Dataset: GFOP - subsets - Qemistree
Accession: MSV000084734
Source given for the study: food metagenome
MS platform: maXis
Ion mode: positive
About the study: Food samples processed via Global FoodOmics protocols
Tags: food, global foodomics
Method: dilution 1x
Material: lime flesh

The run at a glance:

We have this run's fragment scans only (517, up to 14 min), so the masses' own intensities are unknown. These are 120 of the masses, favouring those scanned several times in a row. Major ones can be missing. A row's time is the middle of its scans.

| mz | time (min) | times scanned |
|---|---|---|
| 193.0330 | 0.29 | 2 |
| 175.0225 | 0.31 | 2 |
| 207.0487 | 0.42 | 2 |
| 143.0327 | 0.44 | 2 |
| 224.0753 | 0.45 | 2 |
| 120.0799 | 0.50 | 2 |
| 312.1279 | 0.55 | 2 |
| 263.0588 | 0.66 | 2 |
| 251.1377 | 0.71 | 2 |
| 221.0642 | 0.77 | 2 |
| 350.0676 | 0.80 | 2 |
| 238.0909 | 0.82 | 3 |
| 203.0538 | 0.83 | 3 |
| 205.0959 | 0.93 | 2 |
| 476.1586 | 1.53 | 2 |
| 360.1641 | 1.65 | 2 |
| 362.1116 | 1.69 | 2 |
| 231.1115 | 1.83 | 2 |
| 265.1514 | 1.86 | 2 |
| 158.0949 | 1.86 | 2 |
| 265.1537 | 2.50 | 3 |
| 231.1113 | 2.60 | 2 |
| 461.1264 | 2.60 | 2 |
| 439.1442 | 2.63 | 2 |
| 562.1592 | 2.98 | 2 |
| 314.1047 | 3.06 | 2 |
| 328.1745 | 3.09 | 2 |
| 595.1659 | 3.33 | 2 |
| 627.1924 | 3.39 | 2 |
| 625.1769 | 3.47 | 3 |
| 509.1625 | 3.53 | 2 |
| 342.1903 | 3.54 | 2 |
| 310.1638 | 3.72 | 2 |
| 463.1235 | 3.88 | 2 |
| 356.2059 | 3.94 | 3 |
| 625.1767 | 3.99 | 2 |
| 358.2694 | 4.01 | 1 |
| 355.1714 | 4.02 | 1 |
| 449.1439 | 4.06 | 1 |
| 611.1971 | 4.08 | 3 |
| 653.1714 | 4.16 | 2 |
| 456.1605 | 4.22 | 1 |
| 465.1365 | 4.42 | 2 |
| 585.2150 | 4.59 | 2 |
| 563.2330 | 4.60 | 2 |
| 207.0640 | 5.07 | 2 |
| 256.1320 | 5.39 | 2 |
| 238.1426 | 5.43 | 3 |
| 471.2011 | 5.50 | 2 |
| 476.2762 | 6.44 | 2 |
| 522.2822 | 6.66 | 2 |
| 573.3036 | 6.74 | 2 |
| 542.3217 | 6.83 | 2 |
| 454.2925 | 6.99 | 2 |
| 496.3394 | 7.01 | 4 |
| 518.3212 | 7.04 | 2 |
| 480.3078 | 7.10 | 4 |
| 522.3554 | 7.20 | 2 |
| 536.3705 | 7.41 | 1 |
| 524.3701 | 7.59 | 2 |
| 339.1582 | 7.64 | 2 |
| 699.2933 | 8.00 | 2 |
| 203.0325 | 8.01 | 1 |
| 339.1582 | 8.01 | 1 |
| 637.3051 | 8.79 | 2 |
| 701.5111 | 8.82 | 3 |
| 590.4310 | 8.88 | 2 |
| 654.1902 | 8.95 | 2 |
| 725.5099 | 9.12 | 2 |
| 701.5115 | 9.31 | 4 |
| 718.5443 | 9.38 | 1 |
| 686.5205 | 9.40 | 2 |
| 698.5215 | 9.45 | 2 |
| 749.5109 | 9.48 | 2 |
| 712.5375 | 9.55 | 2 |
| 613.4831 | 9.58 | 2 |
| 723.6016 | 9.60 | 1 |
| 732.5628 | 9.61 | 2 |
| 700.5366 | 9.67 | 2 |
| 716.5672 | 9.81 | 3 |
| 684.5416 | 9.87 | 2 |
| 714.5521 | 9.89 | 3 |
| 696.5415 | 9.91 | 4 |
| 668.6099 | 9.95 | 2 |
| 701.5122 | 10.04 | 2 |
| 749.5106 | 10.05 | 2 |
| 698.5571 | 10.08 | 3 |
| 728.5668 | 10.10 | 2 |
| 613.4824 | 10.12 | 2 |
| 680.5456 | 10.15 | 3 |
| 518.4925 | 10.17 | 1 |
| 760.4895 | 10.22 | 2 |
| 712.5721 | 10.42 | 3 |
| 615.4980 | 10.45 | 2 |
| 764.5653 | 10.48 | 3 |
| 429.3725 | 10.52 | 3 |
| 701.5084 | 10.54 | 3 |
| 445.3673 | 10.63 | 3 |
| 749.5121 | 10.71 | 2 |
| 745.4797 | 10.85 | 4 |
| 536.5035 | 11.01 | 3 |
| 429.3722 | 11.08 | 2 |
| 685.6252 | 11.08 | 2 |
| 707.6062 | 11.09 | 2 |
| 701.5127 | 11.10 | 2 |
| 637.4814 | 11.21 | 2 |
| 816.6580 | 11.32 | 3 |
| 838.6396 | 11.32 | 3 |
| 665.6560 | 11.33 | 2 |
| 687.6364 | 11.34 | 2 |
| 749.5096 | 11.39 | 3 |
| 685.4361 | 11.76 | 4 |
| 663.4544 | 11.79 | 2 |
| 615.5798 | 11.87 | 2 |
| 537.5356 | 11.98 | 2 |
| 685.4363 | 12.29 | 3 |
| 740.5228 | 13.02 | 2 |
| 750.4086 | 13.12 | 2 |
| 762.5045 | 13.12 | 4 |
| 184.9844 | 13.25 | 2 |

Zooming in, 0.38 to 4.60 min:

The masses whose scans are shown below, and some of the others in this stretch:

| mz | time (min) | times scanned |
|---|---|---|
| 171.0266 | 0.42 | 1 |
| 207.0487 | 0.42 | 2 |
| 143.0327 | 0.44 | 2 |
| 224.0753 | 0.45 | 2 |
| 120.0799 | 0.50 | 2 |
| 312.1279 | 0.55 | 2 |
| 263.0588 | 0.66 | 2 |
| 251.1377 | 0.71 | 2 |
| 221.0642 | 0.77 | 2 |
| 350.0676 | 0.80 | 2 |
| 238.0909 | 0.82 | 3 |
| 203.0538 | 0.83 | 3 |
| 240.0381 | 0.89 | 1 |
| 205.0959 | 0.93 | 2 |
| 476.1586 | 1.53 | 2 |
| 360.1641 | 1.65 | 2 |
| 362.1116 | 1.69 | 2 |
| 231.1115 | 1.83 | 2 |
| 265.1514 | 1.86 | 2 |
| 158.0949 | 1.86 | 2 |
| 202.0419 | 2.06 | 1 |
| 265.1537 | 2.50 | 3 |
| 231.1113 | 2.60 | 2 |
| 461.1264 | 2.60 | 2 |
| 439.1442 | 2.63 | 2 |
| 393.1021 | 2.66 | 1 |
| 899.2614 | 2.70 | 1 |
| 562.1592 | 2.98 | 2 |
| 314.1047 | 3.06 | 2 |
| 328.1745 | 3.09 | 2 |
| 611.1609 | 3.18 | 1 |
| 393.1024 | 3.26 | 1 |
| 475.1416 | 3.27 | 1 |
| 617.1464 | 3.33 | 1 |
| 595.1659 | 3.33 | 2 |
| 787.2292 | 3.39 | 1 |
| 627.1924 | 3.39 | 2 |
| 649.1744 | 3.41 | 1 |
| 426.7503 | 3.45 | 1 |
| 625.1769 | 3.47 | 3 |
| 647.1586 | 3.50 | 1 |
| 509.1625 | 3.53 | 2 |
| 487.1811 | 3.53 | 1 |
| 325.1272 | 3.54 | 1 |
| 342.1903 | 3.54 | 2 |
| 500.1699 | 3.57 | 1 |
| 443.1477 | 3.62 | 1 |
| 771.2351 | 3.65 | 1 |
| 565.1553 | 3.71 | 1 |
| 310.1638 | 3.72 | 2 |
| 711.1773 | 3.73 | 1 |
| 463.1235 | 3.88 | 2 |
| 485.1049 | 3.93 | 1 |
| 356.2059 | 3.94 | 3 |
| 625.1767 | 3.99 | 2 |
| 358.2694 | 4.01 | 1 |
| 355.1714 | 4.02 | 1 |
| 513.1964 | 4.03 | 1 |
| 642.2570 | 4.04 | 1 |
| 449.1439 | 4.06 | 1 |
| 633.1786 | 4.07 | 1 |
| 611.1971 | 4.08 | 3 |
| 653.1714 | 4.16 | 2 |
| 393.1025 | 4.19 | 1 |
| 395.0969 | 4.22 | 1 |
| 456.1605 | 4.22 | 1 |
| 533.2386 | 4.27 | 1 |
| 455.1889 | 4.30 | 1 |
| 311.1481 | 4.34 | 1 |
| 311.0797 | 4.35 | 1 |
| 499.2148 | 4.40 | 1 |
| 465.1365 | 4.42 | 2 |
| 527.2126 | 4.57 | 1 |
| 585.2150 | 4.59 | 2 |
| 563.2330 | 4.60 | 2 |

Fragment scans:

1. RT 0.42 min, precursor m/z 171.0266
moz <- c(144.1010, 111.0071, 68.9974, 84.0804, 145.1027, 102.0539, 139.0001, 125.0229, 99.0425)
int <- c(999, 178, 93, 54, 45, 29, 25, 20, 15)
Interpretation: Fragments with one fitting formula: 111.0071 C5H3O3+.

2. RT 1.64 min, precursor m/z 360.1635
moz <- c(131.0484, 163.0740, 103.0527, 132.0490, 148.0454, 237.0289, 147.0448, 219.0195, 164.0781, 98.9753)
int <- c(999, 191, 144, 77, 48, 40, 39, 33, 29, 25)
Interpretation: Likely coniferin, COc1cc(C=CCO)ccc1OC1OC(CO)C(O)C(O)C1O or a close isomer (C16H22O8, [M+NH4]+).
Peaks:
  163.0740: C10H11O2+
  131.0484: C9H7O+
  103.0527: C8H7+
Possible structures for C16H22O8 [M+NH4]+ (probability):
  coniferin, COc1cc(C=CCO)ccc1OC1OC(CO)C(O)C(O)C1O, p=39%
  COc1cc(C=CCOC2OC(CO)C(O)C(O)C2O)ccc1O, p=8%
  not listed, p=53%

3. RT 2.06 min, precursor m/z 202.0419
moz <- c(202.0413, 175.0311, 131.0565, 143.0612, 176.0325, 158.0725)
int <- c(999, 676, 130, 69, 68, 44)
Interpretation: Ion formula probably C10H8N3S+. This spectrum alone may not be enough to confirm it.
Peaks:
  202.0413: C10H8N3S+ (precursor)
  175.0311: C9H7N2S+
Possible structures (probability):
  Thiabendazole, c1ccc2[nH]c(-c3cscn3)nc2c1 as [M+H]+, p=36%
  4-(3H-benzimidazol-1-ium-1-yl)-1,3-thiazole, c1ccc2c(c1)[nH]c[n+]2-c1cscn1 as [M+H]+, p=3%
  not listed, p=61%

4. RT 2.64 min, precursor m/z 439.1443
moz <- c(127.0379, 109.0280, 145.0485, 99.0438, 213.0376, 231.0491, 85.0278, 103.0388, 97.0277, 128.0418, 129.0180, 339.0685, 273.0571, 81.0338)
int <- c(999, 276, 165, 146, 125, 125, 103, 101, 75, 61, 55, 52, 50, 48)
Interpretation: Ion C17H27O13+, likely [M+H]+ of C17H26O13; structure open. Likely class: Saccharolipids.
Peaks:
  339.0685: C15H15O9+
  273.0571: C11H13O8+
  231.0491: C9H11O7+
  213.0376: C9H9O6+
  145.0485: C6H9O4+
  129.0180: C5H5O4+
  127.0379: C6H7O3+
  109.0280: C6H5O2+
  103.0388: C4H7O3+
  99.0438: C5H7O2+
  97.0277: C5H5O2+
  85.0278: C4H5O2+
  81.0338: C5H5O+

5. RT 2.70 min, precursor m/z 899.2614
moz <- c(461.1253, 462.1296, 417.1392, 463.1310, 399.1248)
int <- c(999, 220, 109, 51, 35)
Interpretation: Comes out with scan 4, and together they fit one molecule, C17H26O13, as [M+H]+ there and [2M+Na]+ here. That would make the ion C34H52NaO26+.
Peaks:
  417.1392: C18H25O11+

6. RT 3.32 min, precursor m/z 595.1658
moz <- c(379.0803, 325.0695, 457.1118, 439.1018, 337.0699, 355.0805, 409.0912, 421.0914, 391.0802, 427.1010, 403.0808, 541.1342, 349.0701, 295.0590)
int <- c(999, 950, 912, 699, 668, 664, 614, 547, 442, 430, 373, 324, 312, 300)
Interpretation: Level 2: Vicenin 2 | C27H30O15 | [M+H]+ | O=c1cc(-c2ccc(O)cc2)oc2c(C3OC(CO)C(O)C(O)C3O)c(O)c(C3OC(CO)C(O)C(O)C3O)c(O)c12 Ambiguous: 5,7-dihydroxy-3-(4-hydroxyphenyl)-6,8-bis[3,4,5-trihydroxy-6-(hydroxymethyl)oxan-2-yl]chromen-4-one (O=c1c(-c2ccc(O)cc2)coc2c(C3OC(CO)C(O)C(O)C3O)c(O)c(C3OC(CO)C(O)C(O)C3O)c(O)c12) fits too. (Phenylpropanoids and polyketides > Flavonoids).
Peaks:
  541.1342: C27H25O12+
  439.1018: C16H23O14+
  427.1010: C22H19O9+
  421.0914: C16H21O13+
  409.0912: C15H21O13+
  403.0808: C16H19O12+
  355.0805: C19H15O7+
  337.0699: C19H13O6+
  325.0695: C18H13O6+
  295.0590: C17H11O5+

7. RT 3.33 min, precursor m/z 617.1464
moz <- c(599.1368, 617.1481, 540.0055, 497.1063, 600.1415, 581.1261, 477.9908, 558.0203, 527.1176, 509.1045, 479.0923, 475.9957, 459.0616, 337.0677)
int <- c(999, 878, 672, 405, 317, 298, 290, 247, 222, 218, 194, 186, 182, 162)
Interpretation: Comes out with scan 6, and the two masses fit one molecule, C27H30O15, as [M+H]+ there and [M+Na]+ here. [M+Na]+ of C27H30O15; best candidate, uncertain: Vicenin 2, O=c1cc(-c2ccc(O)cc2)oc2c(C3OC(CO)C(O)C(O)C3O)c(O)c(C3OC(CO)C(O)C(O)C3O)c(O)c12.
Peaks:
  617.1481: C27H30NaO15+ (precursor)
  599.1368: C27H28NaO14+
  527.1176: C26H23O12+
Possible structures for C27H30O15 [M+Na]+ (probability):
  Vicenin 2, O=c1cc(-c2ccc(O)cc2)oc2c(C3OC(CO)C(O)C(O)C3O)c(O)c(C3OC(CO)C(O)C(O)C3O)c(O)c12, p=64%
  O=c1c(-c2ccc(O)cc2)coc2c(C3OC(CO)C(O)C(O)C3O)c(O)c(C3OC(CO)C(O)C(O)C3O)c(O)c12, p=17%
  chrysoeriol C-hexoside-C-pentoside, COc1cc(-c2cc(=O)c3c(O)cc(O)c(C4OC(CO)C(O)C(O)C4O)c3o2)cc(C2OC(O)C(O)C2CO)c1O, p=5%
  not listed, p=14%

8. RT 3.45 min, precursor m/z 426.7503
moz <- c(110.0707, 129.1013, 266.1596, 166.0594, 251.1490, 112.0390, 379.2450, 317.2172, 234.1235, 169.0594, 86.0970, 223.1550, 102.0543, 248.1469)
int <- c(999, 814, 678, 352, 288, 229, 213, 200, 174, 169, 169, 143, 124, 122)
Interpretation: Fragments with one fitting formula: 112.0390 C5H6NO2+, 102.0543 C4H8NO2+, 86.0970 C5H12N+.

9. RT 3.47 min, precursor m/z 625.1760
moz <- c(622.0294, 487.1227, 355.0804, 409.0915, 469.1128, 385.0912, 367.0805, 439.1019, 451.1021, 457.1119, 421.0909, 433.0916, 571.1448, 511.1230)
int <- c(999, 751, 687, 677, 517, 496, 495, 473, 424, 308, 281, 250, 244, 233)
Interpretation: The ion is C28H33O16+.
Peaks:
  571.1448: C28H27O13+
  469.1128: C17H25O15+
  451.1021: C17H23O14+
  439.1019: C16H23O14+
  433.0916: C17H21O13+
  409.0915: C15H21O13+
  385.0912: C20H17O8+
  367.0805: C20H15O7+
  355.0804: C19H15O7+

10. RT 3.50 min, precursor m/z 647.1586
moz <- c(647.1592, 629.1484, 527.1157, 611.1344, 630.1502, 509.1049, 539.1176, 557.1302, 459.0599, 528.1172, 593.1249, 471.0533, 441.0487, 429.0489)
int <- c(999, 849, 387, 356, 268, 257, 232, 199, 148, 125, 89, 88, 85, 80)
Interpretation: Ion C28H32NaO16+, likely [M+Na]+ of C28H32O16; structure open.
Peaks:
  647.1592: C28H32NaO16+ (precursor)
  629.1484: C28H30NaO15+
  557.1302: C27H25O13+
  539.1176: C27H23O12+
  471.0533: C20H16NaO12+

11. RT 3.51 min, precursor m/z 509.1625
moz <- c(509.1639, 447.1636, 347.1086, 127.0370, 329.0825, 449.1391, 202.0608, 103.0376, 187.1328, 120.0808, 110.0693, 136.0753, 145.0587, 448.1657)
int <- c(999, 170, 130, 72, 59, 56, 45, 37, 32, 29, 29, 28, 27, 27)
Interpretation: Mass differences fit C2H4O2 to 449.1391, C6H10O5 to 347.1086. Fragments with one fitting formula: 145.0587 C5H9N2O3+, 120.0808 C8H10N+, 103.0376 C4H7O3+. Formula candidates: C23H26N4NaO8+, score 0.09.

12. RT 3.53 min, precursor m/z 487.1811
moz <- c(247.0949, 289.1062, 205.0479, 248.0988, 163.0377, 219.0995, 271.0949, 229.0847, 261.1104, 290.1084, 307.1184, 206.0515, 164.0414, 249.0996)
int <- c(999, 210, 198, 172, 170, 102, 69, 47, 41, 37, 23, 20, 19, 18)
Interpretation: Ion C22H31O12+, likely [M+H]+ of C22H30O12; structure open.
Peaks:
  289.1062: C16H17O5+
  261.1104: C15H17O4+
  247.0949: C14H15O4+
  229.0847: C14H13O3+
  219.0995: C13H15O3+
  205.0479: C11H9O4+
  163.0377: C9H7O3+
Possible structures for C22H30O12 [M+H]+ (probability):
  CC(C)(O)CC(O)Oc1c(CCC(=O)O)c(OC2OC(CO)C(O)C(O)C2O)cc2occc12, p=12%
  CC(C)(O)C(O)COc1c(OC2OC(CO)C(O)C(O)C2O)c(CCC(=O)O)cc2ccoc12 (in silico), p=6%
  not listed, p=82%

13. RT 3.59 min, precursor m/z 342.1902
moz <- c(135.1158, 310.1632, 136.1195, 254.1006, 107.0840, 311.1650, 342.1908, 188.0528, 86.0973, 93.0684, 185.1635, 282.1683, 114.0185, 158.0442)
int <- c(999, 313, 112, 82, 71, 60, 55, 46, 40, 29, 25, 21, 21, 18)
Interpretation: Ion formula probably C17H28NO6+.
Peaks:
  342.1908: C17H28NO6+ (precursor)
  310.1632: C16H24NO5+
  254.1006: C12H16NO5+
  188.0528: C7H10NO5+
  135.1158: C10H15+
  107.0840: C8H11+

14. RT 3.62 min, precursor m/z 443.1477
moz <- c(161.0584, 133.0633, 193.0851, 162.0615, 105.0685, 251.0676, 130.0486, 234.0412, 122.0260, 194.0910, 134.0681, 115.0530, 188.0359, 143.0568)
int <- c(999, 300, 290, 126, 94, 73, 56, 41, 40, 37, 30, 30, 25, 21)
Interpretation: Ion C19H27N2O8S+, likely [M+H]+ of C19H26N2O8S; structure open. Likely class: Carboxylic acids and derivatives.
Peaks:
  234.0412: C8H12NO5S+
  193.0851: C11H13O3+
  161.0584: C10H9O2+
  133.0633: C9H9O+
  130.0486: C5H8NO3+
  122.0260: C3H8NO2S+
  105.0685: C8H9+
Possible structures for C19H26N2O8S [M+H]+ (probability):
  N-gamma-glutamyl-S-sinapyl-cysteine, COc1cc(C=CCSCC(NC(=O)CCC(N)C(=O)O)C(=O)O)cc(OC)c1O, p=27%
  not listed, p=73%

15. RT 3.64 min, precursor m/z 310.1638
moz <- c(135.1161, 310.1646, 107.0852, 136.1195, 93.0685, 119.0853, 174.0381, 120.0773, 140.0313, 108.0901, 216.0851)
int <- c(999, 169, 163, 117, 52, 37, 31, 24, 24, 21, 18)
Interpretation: Ion formula probably C16H24NO5+.
Peaks:
  310.1646: C16H24NO5+ (precursor)
  135.1161: C10H15+
  107.0852: C8H11+
  93.0685: C7H9+

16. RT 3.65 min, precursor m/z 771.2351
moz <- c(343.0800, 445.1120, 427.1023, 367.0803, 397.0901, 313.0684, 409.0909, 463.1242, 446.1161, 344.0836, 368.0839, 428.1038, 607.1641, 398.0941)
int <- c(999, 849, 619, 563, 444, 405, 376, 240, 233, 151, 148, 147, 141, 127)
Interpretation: [M+H]+ of C34H42O20; a weak lead is 7-O-[alpha-rhamnosyl-(1->2)-glucosyl]isoscoparin, COc1cc(-c2cc(=O)c3c(O)c(C4OC(CO)C(O)C(O)C4O)c(OC4OC(CO)C(O)C(O)C4OC4OC(C)C(O)C(O)C4O)cc3o2)ccc1O or something close to it.
Peaks:
  409.0909: C22H17O8+
  397.0901: C21H17O8+
  367.0803: C20H15O7+
  343.0800: C18H15O7+
  313.0684: C17H13O6+

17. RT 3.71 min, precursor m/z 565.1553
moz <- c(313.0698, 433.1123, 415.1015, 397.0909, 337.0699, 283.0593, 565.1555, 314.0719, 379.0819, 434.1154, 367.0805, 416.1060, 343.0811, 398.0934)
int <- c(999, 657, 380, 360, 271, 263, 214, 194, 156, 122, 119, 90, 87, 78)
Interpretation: Ion C26H29O14+, likely [M+H]+ of C26H28O14; structure open. Likely class: Flavonoids.
Peaks:
  565.1555: C26H29O14+ (precursor)
  433.1123: C21H21O10+
  415.1015: C21H19O9+
  397.0909: C21H17O8+
  379.0819: C14H19O12+
  367.0805: C20H15O7+
  343.0811: C18H15O7+
  337.0699: C19H13O6+
  313.0698: C17H13O6+
  283.0593: C16H11O5+
Possible structures for C26H28O14 [M+H]+ (probability):
  Isovitexin 2''-O-arabinoside, O=c1cc(-c2ccc(O)cc2)oc2cc(O)c(C3OC(CO)C(O)C(O)C3OC3OCC(O)C(O)C3O)c(O)c12, p=10%
  O=c1cc(-c2ccc(O)cc2)oc2c(C3OC(CO)C(O)C(O)C3OC3OCC(O)C(O)C3O)c(O)cc(O)c12, p=6%
  O=c1cc(-c2ccc(O)cc2)oc2c(C3OC(CO)C(O)C(O)C3OC3OC(CO)C(O)C3O)c(O)cc(O)c12, p=4%
  not listed, p=80%

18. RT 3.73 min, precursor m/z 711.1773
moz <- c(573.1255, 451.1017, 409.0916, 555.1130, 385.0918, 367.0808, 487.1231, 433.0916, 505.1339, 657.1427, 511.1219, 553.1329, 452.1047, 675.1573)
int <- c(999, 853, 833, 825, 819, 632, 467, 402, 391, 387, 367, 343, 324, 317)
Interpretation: Ion formula probably C31H35O19+.
Peaks:
  675.1573: C31H31O17+
  657.1427: C31H29O16+
  555.1130: C20H27O18+
  433.0916: C17H21O13+
  367.0808: C20H15O7+

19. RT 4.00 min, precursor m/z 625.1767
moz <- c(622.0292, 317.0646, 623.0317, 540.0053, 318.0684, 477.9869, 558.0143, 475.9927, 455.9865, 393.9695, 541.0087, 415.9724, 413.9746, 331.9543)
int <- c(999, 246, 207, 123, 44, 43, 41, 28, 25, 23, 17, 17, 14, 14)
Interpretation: The ion is C28H33O16+. Some main peaks are unassigned, so the spectrum may be mixed.

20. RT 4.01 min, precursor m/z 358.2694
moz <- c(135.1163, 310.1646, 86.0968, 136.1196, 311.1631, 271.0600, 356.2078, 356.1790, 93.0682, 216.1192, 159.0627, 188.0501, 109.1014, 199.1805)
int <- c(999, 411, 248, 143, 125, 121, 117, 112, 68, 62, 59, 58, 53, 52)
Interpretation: Ion C18H36N3O4+, likely [M+H]+ of C18H35N3O4; structure open. A better scan would help confirm this.
Peaks:
  199.1805: C11H23N2O+
  135.1163: C10H15+
  109.1014: C8H13+
  93.0682: C7H9+
  86.0968: C5H12N+
Possible structures for C18H35N3O4 [M+H]+ (probability):
  Leu-leu-leu, CC(C)CC(N)C(=O)NC(CC(C)C)C(=O)NC(CC(C)C)C(=O)O, p=13%
  Ile-Ile-Ile, CCC(C)C(N)C(=O)NC(C(=O)NC(C(=O)O)C(C)CC)C(C)CC, p=3%
  not listed, p=84%

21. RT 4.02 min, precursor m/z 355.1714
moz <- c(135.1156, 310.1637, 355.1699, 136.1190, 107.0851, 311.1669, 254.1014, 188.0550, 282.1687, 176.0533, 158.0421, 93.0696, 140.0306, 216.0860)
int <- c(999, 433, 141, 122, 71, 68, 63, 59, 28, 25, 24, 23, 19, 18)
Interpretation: Ion C16H28NaO7+, likely [M+Na]+ of C16H28O7; structure open. This ion alone may not settle the call.
Peaks:
  355.1699: C16H28NaO7+ (precursor)
  135.1156: C10H15+
  107.0851: C8H11+

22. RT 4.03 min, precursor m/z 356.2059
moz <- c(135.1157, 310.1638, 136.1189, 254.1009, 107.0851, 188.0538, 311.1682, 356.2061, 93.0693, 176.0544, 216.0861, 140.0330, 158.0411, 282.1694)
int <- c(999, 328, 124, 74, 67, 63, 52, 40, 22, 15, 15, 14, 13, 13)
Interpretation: Ion formula probably C18H30NO6+.
Peaks:
  356.2061: C18H30NO6+ (precursor)
  310.1638: C16H24NO5+
  254.1009: C12H16NO5+
  188.0538: C7H10NO5+
  135.1157: C10H15+
  107.0851: C8H11+

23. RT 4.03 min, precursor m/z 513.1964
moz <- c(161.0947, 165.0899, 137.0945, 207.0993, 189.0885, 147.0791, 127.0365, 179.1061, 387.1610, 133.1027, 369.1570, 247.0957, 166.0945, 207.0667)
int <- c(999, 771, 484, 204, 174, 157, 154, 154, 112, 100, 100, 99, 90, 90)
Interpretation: Ion C24H33O12+, likely [M+H]+ of C24H32O12; structure open. A better scan would help confirm this.
Peaks:
  387.1610: C18H27O9+
  247.0957: C14H15O4+
  207.0993: C12H15O3+
  189.0885: C12H13O2+
  179.1061: C11H15O2+
  165.0899: C10H13O2+
  161.0947: C11H13O+
  147.0791: C10H11O+
  137.0945: C9H13O+

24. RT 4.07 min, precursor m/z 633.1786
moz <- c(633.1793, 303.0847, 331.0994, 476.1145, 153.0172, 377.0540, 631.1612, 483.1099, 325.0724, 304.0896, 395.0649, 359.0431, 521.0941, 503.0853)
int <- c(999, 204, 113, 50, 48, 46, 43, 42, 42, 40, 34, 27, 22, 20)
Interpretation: Likely Neohesperidin, COc1ccc(C2CC(=O)c3c(O)cc(OC4OC(CO)C(O)C(O)C4OC4OC(C)C(O)C(O)C4O)cc3O2)cc1O or a close isomer (C28H34O15, [M+Na]+).
Peaks:
  633.1793: C28H34NaO15+ (precursor)
  153.0172: C7H5O4+
Possible structures for C28H34O15 [M+Na]+ (probability):
  Neohesperidin, COc1ccc(C2CC(=O)c3c(O)cc(OC4OC(CO)C(O)C(O)C4OC4OC(C)C(O)C(O)C4O)cc3O2)cc1O, p=10%
  Hesperidin, COc1ccc(C2CC(=O)c3c(O)cc(OC4OC(COC5OC(C)C(O)C(O)C5O)C(O)C(O)C4O)cc3O2)cc1O, p=6%
  COc1cc(C2CC(=O)c3c(O)cc(OC4OC(CO)C(O)C(O)C4OC4OC(C)C(O)C(O)C4O)cc3O2)ccc1O, p=6%
  COc1ccc(C=CC(=O)c2c(O)cc(OC3OC(CO)C(O)C(O)C3OC3OC(C)C(O)C(O)C3O)cc2O)cc1O, p=6%
  Clematin, COc1cc(C2CC(=O)c3c(O)cc(OC4OC(COC5OC(C)C(O)C(O)C5O)C(O)C(O)C4O)cc3O2)ccc1O, p=4%
  not listed, p=68%

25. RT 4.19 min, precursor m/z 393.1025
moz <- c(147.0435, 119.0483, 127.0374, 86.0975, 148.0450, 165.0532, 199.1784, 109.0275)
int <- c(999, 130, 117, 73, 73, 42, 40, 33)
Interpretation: The ion is C15H21O12+. A better scan would help confirm this.
Peaks:
  165.0532: C9H9O3+
  147.0435: C9H7O2+
  127.0374: C6H7O3+
  119.0483: C8H7O+

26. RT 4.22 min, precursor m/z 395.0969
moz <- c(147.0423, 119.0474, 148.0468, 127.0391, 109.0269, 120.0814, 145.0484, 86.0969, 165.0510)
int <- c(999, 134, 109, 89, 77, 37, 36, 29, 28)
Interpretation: Ion formula probably C18H19O10+.
Peaks:
  147.0423: C9H7O2+
  127.0391: C6H7O3+
  119.0474: C8H7O+
  109.0269: C6H5O2+

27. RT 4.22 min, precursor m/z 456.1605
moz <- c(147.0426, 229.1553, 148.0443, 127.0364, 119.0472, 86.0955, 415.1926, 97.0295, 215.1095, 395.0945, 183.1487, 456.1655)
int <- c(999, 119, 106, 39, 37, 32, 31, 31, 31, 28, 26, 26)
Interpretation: Not annotated.

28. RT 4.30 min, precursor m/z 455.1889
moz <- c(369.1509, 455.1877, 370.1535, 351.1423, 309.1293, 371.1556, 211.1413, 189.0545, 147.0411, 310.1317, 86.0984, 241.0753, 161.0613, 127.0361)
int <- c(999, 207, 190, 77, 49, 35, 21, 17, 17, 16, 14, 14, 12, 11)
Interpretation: Ion formula probably C20H32NaO10+.
Peaks:
  455.1877: C20H32NaO10+ (precursor)
  309.1293: C14H22NaO6+

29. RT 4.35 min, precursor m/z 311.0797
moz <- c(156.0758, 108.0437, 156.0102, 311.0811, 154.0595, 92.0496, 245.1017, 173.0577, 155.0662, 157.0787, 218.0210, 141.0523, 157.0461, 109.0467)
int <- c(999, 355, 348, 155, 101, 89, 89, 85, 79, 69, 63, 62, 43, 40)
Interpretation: Likely Sulfadimethoxine, COc1cc(NS(=O)(=O)c2ccc(N)cc2)nc(OC)n1 (C12H14N4O4S, [M+H]+). Likely class: Benzene and substituted derivatives.
Peaks:
  311.0811: C12H15N4O4S+ (precursor)
  245.1017: C12H13N4O2+
  218.0210: C6H8N3O4S+ from *S(=O)(=O)Nc1cc(OC)nc(OC)n1
  156.0758: C6H10N3O2+ from *Nc1cc(OC)nc(OC)n1
  156.0102: C6H6NO2S+ from *S(=O)(=O)c1ccc(N)cc1
  154.0595: C6H8N3O2+ from *Nc1cc(OC)nc(OC)n1
  108.0437: C6H6NO+
  92.0496: C6H6N+ from *c1ccc(N)cc1
Possible structures for C12H14N4O4S [M+H]+ (probability):
  Sulfadimethoxine, COc1cc(NS(=O)(=O)c2ccc(N)cc2)nc(OC)n1, p=79%
  sulphamoprine, COc1cc(OC)nc(NS(=O)(=O)c2ccc(N)cc2)n1, p=9%
  Sulfadoxine, COc1ncnc(NS(=O)(=O)c2ccc(N)cc2)c1OC, p=5%
  not listed, p=7%

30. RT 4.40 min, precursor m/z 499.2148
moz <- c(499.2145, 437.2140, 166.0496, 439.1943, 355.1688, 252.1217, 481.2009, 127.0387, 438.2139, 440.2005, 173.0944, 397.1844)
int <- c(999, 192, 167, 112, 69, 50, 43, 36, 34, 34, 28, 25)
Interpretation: Ion C22H36NaO11+, likely [M+Na]+ of C22H36O11; structure open. A better scan would help confirm this.
Peaks:
  499.2145: C22H36NaO11+ (precursor)
  481.2009: C22H34NaO10+
  437.2140: C21H34NaO8+
  355.1688: C16H28NaO7+
  173.0944: C12H13O+
  127.0387: C6H7O3+
Possible structures for C22H36O11 [M+Na]+ (probability):
  CC(O)(CC(=O)O)CC(=O)OCC1OC(OC2CC3C(O)CC2(C)C3(C)C)C(O)C(O)C1O, p=19%
  not listed, p=81%

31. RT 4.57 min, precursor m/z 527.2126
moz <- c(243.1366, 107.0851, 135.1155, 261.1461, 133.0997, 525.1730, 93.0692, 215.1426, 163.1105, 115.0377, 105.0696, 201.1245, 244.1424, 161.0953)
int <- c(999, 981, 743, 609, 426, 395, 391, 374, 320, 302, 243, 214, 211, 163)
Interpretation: Ion formula probably C25H35O12+.
Peaks:
  261.1461: C16H21O3+
  243.1366: C16H19O2+
  215.1426: C15H19O+
  201.1245: C14H17O+
  163.1105: C11H15O+
  161.0953: C11H13O+
  135.1155: C10H15+
  133.0997: C10H13+
  115.0377: C5H7O3+
  107.0851: C8H11+
  105.0696: C8H9+
  93.0692: C7H9+

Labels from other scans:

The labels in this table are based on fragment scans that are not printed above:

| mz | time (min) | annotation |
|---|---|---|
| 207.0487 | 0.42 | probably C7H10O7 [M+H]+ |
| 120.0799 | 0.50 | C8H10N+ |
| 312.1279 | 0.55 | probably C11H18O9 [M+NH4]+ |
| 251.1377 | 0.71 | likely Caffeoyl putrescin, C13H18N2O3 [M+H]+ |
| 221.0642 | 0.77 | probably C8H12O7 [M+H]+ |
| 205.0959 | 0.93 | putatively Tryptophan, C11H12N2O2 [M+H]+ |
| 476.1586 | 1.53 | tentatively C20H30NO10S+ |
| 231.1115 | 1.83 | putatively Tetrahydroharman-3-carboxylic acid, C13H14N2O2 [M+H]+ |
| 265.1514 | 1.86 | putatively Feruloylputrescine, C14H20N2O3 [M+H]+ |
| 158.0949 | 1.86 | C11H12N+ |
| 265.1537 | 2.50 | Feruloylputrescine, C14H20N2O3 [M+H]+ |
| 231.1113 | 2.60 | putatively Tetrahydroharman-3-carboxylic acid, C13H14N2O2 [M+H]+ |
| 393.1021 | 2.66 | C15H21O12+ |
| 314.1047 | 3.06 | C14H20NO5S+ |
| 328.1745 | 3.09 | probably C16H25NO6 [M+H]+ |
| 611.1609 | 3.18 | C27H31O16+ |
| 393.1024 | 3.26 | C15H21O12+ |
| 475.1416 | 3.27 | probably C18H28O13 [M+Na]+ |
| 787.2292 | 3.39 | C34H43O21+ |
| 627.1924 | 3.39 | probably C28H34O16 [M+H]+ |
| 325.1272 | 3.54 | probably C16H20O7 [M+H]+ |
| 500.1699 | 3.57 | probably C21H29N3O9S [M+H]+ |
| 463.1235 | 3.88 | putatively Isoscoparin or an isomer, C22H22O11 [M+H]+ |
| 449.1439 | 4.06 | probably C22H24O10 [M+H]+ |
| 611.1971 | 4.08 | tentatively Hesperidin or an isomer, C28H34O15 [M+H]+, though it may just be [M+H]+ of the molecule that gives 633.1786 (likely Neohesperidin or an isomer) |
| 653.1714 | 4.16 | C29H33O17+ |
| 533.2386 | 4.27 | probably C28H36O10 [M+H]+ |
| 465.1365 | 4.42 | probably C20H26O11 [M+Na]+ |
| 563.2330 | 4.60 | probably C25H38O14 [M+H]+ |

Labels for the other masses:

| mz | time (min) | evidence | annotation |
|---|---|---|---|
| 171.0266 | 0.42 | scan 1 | unknown |
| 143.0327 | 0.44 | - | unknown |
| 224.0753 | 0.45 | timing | probably [M+NH4]+ of the molecule that gives 207.0487 (C7H10O7) |
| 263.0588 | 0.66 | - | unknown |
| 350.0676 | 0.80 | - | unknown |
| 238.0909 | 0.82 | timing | probably [M+NH4]+ of the molecule that gives 221.0642 (C8H12O7) |
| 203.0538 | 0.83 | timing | probably [M+H-H2O]+ of the molecule that gives 221.0642 (C8H12O7) |
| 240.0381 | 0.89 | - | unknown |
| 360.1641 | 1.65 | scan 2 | likely coniferin or an isomer, C16H22O8 [M+NH4]+ |
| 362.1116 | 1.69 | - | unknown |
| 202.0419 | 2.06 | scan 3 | tentatively C10H8N3S+ |
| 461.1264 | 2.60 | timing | probably [M+Na]+ of the molecule that gives 439.1442 (C17H26O13) |
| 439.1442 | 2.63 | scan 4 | probably C17H26O13 [M+H]+ |
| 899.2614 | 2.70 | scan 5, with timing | probably [2M+Na]+ of the molecule that gives 439.1442 (C17H26O13) |
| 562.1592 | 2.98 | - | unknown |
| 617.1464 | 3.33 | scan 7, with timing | probably [M+Na]+ of the molecule that gives 595.1659 (putatively Vicenin 2 or an isomer) |
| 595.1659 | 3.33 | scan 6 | putatively Vicenin 2 or an isomer, C27H30O15 [M+H]+ |
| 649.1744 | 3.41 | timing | probably [M+Na]+ of the molecule that gives 627.1924 (C28H34O16) |
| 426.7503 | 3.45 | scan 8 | unknown |
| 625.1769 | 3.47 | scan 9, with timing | probably [M+H]+ of the molecule that gives 647.1586 (C28H32O16) |
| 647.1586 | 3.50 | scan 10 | probably C28H32O16 [M+Na]+ |
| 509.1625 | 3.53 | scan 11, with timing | probably [M+Na]+ of the molecule that gives 487.1811 (C22H30O12) |
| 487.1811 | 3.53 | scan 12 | probably C22H30O12 [M+H]+ |
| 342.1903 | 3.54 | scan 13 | tentatively C17H28NO6+ |
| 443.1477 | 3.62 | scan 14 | probably C19H26N2O8S [M+H]+ |
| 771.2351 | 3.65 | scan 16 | tentatively 7-O-[alpha-rhamnosyl-(1->2)-glucosyl]isoscoparin or an isomer, C34H42O20 [M+H]+ |
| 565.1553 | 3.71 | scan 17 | probably C26H28O14 [M+H]+ |
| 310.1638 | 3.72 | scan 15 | tentatively C16H24NO5+ |
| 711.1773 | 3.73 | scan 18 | tentatively C31H35O19+ |
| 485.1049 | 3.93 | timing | probably [M+Na]+ of the molecule that gives 463.1235 (putatively Isoscoparin or an isomer) |
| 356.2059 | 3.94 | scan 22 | tentatively C18H30NO6+ |
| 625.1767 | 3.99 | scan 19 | probably C28H33O16+ (the spectrum may be mixed) |
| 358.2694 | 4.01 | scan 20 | probably C18H35N3O4 [M+H]+ |
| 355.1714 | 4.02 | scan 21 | probably C16H28O7 [M+Na]+ |
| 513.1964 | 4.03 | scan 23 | probably C24H32O12 [M+H]+ |
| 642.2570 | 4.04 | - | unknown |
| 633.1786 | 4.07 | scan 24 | likely Neohesperidin or an isomer, C28H34O15 [M+Na]+ |
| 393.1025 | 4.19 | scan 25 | probably C15H21O12+ |
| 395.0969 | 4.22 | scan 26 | tentatively C18H19O10+ |
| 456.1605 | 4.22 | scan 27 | unknown |
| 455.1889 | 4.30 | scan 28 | tentatively C20H32NaO10+ |
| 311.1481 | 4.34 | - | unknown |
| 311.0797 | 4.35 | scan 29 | likely Sulfadimethoxine, C12H14N4O4S [M+H]+, often an added standard |
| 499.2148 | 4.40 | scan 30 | probably C22H36O11 [M+Na]+ |
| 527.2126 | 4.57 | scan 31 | tentatively C25H35O12+ |
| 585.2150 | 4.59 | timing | probably [M+Na]+ of the molecule that gives 563.2330 (C25H38O14) |

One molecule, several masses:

- At 0.42 min, 2 masses probably come from one molecule, C7H10O7: 207.0487 [M+H]+ and 224.0753 [M+NH4]+.
- At 0.77 min, 3 masses probably come from one molecule, C8H12O7: 221.0642 [M+H]+, 238.0909 [M+NH4]+ and 203.0538 [M+H-H2O]+.
- At 2.63 min, 3 masses probably come from one molecule, C17H26O13: 439.1442 [M+H]+, 461.1264 [M+Na]+ and 899.2614 [2M+Na]+.
- At 3.33 min, 2 masses probably come from one molecule, putatively Vicenin 2 or an isomer (C27H30O15): 595.1659 [M+H]+ and 617.1464 [M+Na]+.
- At 3.39 min, 2 masses probably come from one molecule, C28H34O16: 627.1924 [M+H]+ and 649.1744 [M+Na]+.
- At 3.50 min, 2 masses probably come from one molecule, C28H32O16: 647.1586 [M+Na]+ and 625.1769 [M+H]+.
- At 3.53 min, 2 masses probably come from one molecule, C22H30O12: 487.1811 [M+H]+ and 509.1625 [M+Na]+.
- At 3.88 min, 2 masses probably come from one molecule, putatively Isoscoparin or an isomer (C22H22O11): 463.1235 [M+H]+ and 485.1049 [M+Na]+.
- At 4.60 min, 2 masses probably come from one molecule, C25H38O14: 563.2330 [M+H]+ and 585.2150 [M+Na]+.